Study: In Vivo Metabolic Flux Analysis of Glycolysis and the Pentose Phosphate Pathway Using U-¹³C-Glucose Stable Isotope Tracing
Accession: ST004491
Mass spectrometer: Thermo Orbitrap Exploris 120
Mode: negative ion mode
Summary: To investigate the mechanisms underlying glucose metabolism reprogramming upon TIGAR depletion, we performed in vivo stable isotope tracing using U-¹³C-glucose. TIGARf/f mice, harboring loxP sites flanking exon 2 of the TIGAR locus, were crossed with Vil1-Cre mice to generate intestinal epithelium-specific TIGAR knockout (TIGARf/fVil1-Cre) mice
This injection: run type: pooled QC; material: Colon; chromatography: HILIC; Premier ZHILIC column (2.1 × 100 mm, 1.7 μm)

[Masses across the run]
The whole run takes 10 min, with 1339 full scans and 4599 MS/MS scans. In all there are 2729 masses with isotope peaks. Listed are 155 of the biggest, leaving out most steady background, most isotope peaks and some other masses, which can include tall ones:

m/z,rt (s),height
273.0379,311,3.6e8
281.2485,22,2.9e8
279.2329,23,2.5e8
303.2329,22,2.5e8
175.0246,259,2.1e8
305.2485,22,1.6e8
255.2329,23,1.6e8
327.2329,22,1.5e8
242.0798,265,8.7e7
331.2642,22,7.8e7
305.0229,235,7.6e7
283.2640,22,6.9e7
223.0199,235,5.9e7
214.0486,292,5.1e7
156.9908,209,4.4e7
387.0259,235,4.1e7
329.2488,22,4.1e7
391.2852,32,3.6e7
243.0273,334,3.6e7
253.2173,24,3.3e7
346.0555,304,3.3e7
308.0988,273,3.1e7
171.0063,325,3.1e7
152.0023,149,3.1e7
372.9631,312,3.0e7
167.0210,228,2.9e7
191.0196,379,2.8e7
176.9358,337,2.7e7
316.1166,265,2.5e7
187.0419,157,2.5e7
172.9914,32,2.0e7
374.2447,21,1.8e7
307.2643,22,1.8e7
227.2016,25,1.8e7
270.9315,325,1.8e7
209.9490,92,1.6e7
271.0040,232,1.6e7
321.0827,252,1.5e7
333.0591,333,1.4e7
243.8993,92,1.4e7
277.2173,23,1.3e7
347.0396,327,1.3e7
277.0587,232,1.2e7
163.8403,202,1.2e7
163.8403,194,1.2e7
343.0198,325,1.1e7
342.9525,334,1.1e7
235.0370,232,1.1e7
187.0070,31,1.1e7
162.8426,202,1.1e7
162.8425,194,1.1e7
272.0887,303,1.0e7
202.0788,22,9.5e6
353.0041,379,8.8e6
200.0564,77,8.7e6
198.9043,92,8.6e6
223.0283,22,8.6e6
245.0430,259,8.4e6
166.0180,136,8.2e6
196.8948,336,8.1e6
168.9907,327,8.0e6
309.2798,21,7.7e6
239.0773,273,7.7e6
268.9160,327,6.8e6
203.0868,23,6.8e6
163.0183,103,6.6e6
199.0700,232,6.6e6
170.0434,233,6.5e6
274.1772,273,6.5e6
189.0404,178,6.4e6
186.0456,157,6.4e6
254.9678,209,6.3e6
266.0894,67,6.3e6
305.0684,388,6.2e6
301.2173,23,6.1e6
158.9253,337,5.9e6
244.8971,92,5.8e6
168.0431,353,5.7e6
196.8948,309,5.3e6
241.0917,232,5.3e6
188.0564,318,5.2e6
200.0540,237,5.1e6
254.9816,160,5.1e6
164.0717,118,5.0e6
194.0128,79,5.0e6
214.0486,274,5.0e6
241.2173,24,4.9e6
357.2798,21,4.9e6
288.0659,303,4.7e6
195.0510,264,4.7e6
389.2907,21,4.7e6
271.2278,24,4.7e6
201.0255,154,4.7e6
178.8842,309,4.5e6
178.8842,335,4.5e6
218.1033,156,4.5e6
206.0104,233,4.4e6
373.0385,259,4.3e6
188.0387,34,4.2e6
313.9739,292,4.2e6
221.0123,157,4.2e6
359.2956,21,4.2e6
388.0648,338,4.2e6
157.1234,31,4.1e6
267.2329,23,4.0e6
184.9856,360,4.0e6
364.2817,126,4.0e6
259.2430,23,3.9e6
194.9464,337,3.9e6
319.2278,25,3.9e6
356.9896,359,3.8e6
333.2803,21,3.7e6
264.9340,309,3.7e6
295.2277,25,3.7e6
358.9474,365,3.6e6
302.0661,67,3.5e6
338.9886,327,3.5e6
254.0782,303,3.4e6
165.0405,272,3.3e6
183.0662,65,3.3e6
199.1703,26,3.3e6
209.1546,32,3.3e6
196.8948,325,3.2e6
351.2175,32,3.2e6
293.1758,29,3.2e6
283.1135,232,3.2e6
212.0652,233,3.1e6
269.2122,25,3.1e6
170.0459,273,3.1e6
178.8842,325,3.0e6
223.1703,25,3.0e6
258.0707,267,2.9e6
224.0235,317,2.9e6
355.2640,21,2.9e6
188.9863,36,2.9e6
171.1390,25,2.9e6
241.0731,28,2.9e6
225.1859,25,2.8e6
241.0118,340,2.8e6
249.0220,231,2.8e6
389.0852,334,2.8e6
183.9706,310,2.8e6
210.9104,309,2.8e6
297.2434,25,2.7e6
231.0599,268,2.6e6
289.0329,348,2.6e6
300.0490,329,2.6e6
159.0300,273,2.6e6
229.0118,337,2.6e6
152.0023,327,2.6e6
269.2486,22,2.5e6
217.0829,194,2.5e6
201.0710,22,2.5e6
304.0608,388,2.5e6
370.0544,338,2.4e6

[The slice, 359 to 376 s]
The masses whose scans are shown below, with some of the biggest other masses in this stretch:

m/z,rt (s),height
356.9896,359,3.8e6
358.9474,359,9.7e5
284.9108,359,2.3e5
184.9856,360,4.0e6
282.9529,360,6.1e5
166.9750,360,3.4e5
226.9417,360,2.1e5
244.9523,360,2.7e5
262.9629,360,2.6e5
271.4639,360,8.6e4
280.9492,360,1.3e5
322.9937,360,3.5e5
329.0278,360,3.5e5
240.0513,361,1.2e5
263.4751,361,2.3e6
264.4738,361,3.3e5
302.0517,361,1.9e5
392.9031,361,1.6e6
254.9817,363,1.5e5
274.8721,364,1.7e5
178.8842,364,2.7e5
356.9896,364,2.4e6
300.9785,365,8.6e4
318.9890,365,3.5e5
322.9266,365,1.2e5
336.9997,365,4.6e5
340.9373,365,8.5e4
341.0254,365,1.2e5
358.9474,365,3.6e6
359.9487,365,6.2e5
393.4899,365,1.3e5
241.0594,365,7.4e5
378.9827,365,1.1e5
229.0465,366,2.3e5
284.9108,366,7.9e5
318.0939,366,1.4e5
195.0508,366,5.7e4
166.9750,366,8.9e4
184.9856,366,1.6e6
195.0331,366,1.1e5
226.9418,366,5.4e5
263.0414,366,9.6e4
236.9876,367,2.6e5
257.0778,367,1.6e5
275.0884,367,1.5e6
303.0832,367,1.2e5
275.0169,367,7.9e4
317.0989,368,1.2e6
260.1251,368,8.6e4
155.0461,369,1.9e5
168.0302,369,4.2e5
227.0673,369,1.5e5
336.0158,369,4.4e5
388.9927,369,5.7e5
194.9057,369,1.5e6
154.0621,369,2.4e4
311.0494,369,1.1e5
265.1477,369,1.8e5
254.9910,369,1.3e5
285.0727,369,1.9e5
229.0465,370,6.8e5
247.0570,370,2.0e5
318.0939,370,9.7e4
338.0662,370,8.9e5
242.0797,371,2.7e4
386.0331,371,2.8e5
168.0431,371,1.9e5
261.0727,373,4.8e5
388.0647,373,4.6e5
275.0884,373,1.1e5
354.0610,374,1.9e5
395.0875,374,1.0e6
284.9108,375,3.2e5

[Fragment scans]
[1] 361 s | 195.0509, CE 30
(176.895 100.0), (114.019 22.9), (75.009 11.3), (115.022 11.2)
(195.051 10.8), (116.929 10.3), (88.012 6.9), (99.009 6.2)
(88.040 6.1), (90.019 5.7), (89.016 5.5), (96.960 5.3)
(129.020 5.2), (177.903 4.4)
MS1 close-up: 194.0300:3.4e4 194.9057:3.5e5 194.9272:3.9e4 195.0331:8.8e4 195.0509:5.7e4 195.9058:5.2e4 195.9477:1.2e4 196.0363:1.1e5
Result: Ion formula probably C6H11O7-. The spectrum may be mixed.

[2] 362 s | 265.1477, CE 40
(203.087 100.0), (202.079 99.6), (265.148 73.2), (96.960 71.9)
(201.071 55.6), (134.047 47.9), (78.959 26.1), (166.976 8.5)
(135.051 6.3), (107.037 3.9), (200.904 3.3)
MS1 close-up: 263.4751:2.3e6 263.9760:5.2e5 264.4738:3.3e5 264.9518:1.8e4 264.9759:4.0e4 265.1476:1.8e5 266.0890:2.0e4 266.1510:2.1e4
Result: Composition C12H25O4S-; not identified further. A better scan would help confirm this. Some main peaks are unassigned, so the spectrum may be mixed.

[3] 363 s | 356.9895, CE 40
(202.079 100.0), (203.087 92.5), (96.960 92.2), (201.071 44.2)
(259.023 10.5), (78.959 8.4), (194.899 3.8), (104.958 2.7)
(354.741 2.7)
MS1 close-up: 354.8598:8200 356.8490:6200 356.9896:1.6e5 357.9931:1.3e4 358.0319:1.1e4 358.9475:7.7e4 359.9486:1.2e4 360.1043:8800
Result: Composition C8H11N2O10P2-; not identified further. This ion alone may not settle the call. Some main peaks are unassigned, so the spectrum may be mixed.

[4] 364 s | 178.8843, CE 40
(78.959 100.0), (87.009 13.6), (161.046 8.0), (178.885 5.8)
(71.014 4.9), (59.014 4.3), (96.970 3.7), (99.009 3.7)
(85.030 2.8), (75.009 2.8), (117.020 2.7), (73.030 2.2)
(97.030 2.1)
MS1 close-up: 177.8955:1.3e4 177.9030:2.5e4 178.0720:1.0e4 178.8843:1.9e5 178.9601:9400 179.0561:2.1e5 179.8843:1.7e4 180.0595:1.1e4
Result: Unassigned. The spectrum may be mixed.

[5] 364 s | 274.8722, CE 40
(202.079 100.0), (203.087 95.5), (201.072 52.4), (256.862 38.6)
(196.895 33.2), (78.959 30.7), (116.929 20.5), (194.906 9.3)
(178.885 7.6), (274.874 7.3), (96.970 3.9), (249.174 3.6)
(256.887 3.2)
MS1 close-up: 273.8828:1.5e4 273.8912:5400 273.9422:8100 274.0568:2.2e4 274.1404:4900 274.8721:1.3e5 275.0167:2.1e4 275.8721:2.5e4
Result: Reads as inorganic or metal-containing ion.

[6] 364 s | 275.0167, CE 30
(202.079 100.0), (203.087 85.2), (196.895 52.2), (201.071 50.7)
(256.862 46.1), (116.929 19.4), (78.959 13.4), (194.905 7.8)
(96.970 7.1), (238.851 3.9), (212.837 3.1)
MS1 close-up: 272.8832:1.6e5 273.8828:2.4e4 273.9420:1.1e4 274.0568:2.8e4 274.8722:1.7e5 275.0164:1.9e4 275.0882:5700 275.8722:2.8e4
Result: Composition C6H12O10P-; not identified further. Some main peaks are unassigned, so the spectrum may be mixed. The spectrum may be mixed.

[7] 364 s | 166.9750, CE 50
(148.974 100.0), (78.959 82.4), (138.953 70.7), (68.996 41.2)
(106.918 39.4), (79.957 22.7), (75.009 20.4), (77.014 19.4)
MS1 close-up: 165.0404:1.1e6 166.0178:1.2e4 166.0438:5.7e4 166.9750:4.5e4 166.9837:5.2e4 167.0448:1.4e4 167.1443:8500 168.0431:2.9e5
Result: Ion formula probably C3H4O6P-. Some main peaks are unassigned, so the spectrum may be mixed. The spectrum may be mixed.

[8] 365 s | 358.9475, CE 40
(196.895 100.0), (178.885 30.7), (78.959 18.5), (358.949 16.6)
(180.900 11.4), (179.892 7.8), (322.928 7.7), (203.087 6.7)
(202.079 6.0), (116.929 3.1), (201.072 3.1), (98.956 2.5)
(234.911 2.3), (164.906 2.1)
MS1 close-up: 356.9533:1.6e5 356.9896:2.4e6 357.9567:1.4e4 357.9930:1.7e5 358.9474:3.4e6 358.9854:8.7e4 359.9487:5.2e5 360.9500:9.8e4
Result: Reads as inorganic or metal-containing ion.

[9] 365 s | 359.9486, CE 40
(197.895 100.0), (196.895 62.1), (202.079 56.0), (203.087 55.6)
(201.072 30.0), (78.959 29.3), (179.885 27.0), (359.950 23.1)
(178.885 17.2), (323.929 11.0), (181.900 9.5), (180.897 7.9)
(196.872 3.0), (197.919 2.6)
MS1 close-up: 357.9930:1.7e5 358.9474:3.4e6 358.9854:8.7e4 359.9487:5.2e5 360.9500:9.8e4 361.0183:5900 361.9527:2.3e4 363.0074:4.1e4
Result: Reads as inorganic or metal-containing ion.

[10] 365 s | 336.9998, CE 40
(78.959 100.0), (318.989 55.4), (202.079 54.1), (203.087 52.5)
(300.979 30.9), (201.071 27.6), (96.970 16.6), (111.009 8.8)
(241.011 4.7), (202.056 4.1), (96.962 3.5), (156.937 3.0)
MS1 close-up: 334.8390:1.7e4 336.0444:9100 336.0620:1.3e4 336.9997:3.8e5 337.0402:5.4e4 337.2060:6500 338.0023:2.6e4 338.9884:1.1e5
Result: Losses from the precursor: H2O to 318.989, 2 H2O to 300.979. Low-mass fragments fit 111.009 C5H3O3-.

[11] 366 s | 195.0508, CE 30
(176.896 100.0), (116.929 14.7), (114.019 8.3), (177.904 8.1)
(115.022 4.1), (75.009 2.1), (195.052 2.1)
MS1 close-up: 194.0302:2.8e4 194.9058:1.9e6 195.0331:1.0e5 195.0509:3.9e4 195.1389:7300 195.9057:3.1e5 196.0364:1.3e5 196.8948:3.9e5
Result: Ion formula probably C6H11O7-. The spectrum may be mixed.

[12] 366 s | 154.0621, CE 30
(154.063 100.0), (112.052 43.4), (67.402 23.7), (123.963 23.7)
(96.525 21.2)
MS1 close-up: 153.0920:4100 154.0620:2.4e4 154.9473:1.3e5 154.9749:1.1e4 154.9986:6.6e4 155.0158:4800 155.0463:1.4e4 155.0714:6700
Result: Composition C6H8N3O2-; not identified further. A better scan would help confirm this.

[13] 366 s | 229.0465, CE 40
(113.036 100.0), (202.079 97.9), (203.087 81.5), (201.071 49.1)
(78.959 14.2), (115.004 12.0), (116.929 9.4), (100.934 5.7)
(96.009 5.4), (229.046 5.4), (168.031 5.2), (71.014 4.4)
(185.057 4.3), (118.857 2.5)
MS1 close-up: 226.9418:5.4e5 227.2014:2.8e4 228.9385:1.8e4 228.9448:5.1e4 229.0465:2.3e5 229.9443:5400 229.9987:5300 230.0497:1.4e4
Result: Likely formula C8H10N2O6 ([M-H]-, ion C8H9N2O6-). Some main peaks are unassigned, so the spectrum may be mixed.

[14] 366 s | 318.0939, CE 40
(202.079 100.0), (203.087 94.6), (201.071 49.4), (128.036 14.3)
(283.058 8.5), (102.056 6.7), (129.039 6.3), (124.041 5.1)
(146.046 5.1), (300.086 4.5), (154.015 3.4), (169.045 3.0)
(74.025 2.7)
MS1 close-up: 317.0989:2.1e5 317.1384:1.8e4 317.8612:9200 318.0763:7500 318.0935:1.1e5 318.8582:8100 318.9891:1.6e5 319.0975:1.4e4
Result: Low-mass fragments fit 128.036 C5H6NO3-, 124.041 C6H6NO2-, 102.056 C4H8NO2-.

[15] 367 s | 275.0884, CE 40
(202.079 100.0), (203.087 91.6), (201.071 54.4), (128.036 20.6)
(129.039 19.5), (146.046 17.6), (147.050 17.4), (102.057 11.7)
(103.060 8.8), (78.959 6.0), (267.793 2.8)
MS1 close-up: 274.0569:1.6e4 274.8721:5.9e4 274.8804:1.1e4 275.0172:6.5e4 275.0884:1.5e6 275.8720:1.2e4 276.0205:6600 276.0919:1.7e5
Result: Ion formula probably C10H15N2O7-.

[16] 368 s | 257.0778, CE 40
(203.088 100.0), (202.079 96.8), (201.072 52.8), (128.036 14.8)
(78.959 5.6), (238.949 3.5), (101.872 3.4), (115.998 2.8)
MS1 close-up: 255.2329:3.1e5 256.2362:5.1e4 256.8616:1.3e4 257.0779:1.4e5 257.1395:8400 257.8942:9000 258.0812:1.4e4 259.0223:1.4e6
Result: Ion formula probably C10H13N2O6-. Some main peaks are unassigned, so the spectrum may be mixed.

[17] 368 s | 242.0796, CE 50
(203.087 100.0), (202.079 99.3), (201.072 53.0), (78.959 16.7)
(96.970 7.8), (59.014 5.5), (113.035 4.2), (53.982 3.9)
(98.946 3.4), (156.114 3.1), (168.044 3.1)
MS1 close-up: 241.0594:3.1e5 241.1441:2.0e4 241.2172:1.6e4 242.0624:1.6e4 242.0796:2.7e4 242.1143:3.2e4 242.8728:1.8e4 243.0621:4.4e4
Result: Ion formula probably C7H17NO6P-. A better scan would help confirm this. Some main peaks are unassigned, so the spectrum may be mixed. The spectrum may be mixed.

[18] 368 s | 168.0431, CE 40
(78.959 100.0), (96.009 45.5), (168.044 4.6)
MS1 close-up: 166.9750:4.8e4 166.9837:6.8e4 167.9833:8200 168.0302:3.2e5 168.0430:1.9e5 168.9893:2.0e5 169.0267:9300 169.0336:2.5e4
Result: Likely formula C4H12NO4P ([M-H]-, ion C4H11NO4P-).
Possible structures for C4H12NO4P [M-H]- (probability): Demanyl phosphate, CN(C)CCOP(=O)(O)O 0.37; (2-amino-2-methylpropyl) dihydrogen phosphate, CC(C)(N)COP(=O)(O)O 0.03; 2-aminoethyl ethyl hydrogen phosphate, CCOP(=O)(O)OCCN (in silico) 0.03; something else 0.57
Fragment ions: m/z 168.044 precursor; m/z 78.959 O3P- (C4H11NO lost)

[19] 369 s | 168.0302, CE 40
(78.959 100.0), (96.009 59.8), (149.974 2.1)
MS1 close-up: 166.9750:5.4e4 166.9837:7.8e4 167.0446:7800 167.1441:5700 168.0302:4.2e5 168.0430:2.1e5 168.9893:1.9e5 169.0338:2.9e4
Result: Ion formula probably C7H6NO4-. Some main peaks are unassigned, so the spectrum may be mixed.

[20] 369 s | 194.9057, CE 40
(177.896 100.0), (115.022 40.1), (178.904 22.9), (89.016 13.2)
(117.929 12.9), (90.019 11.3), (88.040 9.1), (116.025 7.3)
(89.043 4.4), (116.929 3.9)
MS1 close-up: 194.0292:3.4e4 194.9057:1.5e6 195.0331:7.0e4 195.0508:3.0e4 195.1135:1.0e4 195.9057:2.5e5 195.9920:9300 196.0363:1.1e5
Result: Reads as inorganic or metal-containing ion. A better scan would help confirm this.

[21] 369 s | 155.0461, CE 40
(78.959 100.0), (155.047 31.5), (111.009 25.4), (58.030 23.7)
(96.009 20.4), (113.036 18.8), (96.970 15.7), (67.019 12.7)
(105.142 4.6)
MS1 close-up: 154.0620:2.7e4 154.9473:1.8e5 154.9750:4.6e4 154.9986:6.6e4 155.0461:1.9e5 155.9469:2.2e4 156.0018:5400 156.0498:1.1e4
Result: Ion formula probably C6H7N2O3-. The spectrum may be mixed.

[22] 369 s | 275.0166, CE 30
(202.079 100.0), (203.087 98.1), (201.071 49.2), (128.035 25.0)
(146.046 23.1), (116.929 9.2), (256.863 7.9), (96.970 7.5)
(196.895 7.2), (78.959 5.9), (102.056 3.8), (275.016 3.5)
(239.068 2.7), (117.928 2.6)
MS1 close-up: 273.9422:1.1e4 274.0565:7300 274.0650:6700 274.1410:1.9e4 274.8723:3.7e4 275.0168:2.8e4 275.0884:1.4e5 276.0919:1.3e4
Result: Composition C6H12O10P-; not identified further. Some main peaks are unassigned, so the spectrum may be mixed. The spectrum may be mixed.

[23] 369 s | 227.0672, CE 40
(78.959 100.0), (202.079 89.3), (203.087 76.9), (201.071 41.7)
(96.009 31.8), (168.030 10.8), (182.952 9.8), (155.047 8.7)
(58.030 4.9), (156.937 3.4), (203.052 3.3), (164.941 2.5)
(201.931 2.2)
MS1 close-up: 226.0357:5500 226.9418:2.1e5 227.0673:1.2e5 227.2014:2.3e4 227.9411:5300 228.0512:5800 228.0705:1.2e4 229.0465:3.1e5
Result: Ion formula probably C9H11N2O5-. The call may need more than this one scan. Some main peaks are unassigned, so the spectrum may be mixed. The spectrum may be mixed.

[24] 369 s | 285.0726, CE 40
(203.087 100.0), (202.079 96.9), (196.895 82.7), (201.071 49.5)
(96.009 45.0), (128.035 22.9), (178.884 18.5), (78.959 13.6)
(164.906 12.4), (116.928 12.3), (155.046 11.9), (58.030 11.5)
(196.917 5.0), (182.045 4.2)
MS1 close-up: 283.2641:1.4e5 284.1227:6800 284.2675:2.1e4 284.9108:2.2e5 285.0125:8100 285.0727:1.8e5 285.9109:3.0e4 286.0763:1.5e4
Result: Low-mass fragments fit 155.046 C6H7N2O3-, 128.035 C5H6NO3-, 96.009 C4H2NO2-, 58.030 C2H4NO-. The spectrum may be mixed.

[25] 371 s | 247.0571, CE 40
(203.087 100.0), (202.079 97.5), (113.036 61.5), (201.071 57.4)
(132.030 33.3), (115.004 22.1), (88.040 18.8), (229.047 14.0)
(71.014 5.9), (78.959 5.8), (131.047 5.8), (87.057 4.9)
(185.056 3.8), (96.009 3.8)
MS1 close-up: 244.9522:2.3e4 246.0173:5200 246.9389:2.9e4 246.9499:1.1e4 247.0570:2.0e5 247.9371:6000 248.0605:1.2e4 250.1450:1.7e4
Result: Composition C8H11N2O7-; not identified further. This ion alone may not settle the call. Some main peaks are unassigned, so the spectrum may be mixed.

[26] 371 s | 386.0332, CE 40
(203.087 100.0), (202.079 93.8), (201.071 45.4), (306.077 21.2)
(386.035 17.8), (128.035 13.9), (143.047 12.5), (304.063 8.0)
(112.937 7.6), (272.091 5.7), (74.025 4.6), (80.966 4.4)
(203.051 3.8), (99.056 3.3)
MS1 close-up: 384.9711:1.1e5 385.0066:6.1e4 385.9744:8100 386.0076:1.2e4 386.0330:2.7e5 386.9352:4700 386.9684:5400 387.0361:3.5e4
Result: Losses from the precursor: SO3 to 306.077. Low-mass fragments fit 143.047 C5H7N2O3-, 128.035 C5H6NO3-.

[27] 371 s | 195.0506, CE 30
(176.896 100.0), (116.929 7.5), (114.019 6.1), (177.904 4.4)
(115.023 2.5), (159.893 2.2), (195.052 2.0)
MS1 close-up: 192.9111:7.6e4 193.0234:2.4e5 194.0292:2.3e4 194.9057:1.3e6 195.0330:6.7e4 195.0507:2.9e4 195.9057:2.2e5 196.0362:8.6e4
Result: Ion formula probably C6H11O7-. The spectrum may be mixed.

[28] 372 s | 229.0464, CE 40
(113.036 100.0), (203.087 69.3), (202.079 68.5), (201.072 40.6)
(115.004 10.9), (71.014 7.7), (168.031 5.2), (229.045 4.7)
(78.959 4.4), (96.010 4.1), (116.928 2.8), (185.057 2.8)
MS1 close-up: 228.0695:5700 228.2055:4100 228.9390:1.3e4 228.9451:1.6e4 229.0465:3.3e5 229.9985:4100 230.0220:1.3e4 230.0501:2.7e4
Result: Likely formula C8H10N2O6 ([M-H]-, ion C8H9N2O6-). Some main peaks are unassigned, so the spectrum may be mixed.

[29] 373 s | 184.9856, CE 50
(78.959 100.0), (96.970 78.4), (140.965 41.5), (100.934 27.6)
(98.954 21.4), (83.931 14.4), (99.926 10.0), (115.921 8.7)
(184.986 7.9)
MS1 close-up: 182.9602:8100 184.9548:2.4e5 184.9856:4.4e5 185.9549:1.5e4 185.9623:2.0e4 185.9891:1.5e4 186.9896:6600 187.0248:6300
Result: Likely formula C3H7O7P ([M-H]-, ion C3H6O7P-).
Fragment ions: m/z 184.986 precursor; m/z 96.970 H2O4P- (C3H4O3 lost); m/z 78.959 O3P-

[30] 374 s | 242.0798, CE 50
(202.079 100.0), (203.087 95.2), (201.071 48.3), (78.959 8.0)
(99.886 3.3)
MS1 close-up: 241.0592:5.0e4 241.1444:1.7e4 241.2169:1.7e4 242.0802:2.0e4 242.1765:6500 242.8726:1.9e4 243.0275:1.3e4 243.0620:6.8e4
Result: Ion formula probably C7H17NO6P-. A better scan would help confirm this. Some main peaks are unassigned, so the spectrum may be mixed.

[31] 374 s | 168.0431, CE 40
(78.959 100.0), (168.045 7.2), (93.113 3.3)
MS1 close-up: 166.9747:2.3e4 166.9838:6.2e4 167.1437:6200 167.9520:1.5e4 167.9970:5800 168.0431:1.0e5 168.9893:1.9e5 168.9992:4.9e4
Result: Likely formula C4H12NO4P ([M-H]-, ion C4H11NO4P-). A better scan would help confirm this.
Possible structures for C4H12NO4P [M-H]- (probability): Demanyl phosphate, CN(C)CCOP(=O)(O)O 0.33; (2-amino-2-methylpropyl) dihydrogen phosphate, CC(C)(N)COP(=O)(O)O 0.03; something else 0.64
Fragment ions: m/z 168.045 precursor; m/z 78.959 O3P- (C4H11NO lost)

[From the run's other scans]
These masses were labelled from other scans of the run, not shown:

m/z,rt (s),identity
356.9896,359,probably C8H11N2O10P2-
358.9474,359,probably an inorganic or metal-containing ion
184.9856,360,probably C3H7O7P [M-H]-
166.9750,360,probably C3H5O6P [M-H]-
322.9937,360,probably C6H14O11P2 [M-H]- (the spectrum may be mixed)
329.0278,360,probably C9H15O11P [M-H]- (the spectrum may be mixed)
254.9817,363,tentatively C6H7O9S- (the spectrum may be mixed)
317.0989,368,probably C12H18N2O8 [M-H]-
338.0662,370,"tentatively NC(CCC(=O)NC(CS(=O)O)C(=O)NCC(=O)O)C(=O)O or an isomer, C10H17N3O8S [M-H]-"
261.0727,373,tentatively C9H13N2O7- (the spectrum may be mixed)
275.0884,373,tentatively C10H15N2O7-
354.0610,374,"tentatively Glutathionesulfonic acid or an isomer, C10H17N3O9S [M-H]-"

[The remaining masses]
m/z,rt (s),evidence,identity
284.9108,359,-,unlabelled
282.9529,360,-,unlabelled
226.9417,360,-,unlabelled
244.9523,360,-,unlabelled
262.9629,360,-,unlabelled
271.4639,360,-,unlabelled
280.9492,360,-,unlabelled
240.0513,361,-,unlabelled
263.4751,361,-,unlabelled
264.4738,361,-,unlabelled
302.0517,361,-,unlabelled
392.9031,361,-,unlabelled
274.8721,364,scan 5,probably an inorganic or metal-containing ion
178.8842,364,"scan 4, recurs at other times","unlabelled (perhaps background, or a peak's tail)"
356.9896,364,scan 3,probably C8H11N2O10P2- (the spectrum may be mixed)
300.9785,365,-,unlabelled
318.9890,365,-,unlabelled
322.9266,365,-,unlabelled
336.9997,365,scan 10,unlabelled
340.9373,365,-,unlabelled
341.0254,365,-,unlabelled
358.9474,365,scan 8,probably an inorganic or metal-containing ion
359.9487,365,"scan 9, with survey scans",probably an isotope peak of 358.9474
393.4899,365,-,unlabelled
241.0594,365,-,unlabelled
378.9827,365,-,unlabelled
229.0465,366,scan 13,probably C8H10N2O6 [M-H]- (the spectrum may be mixed)
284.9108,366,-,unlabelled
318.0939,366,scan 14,unlabelled
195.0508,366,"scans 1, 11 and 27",tentatively C6H11O7- (the spectrum may be mixed)
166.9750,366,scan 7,tentatively C3H4O6P- (the spectrum may be mixed)
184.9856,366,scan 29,probably C3H7O7P [M-H]-
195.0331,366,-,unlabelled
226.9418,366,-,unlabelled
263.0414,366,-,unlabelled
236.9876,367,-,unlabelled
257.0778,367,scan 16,tentatively C10H13N2O6- (the spectrum may be mixed)
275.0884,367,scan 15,tentatively C10H15N2O7-
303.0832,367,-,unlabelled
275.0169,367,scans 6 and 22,probably C6H12O10P- (the spectrum may be mixed)
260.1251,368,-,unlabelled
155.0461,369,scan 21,tentatively C6H7N2O3- (the spectrum may be mixed)
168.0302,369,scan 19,tentatively C7H6NO4- (the spectrum may be mixed)
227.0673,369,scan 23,tentatively C9H11N2O5- (the spectrum may be mixed)
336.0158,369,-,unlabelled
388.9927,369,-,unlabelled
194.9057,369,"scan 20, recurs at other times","probably an inorganic or metal-containing ion (perhaps background, or a peak's tail)"
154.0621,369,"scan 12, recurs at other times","probably C6H8N3O2- (perhaps background, or a peak's tail)"
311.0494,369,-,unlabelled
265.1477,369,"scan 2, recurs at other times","probably C12H25O4S- (the spectrum may be mixed) (perhaps background, or a peak's tail)"
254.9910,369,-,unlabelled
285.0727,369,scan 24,unlabelled
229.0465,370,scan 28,probably C8H10N2O6 [M-H]- (the spectrum may be mixed)
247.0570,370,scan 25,probably C8H11N2O7- (the spectrum may be mixed)
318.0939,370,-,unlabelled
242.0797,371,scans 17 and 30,tentatively C7H17NO6P- (the spectrum may be mixed)
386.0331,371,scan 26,unlabelled
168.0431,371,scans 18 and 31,probably C4H12NO4P [M-H]-
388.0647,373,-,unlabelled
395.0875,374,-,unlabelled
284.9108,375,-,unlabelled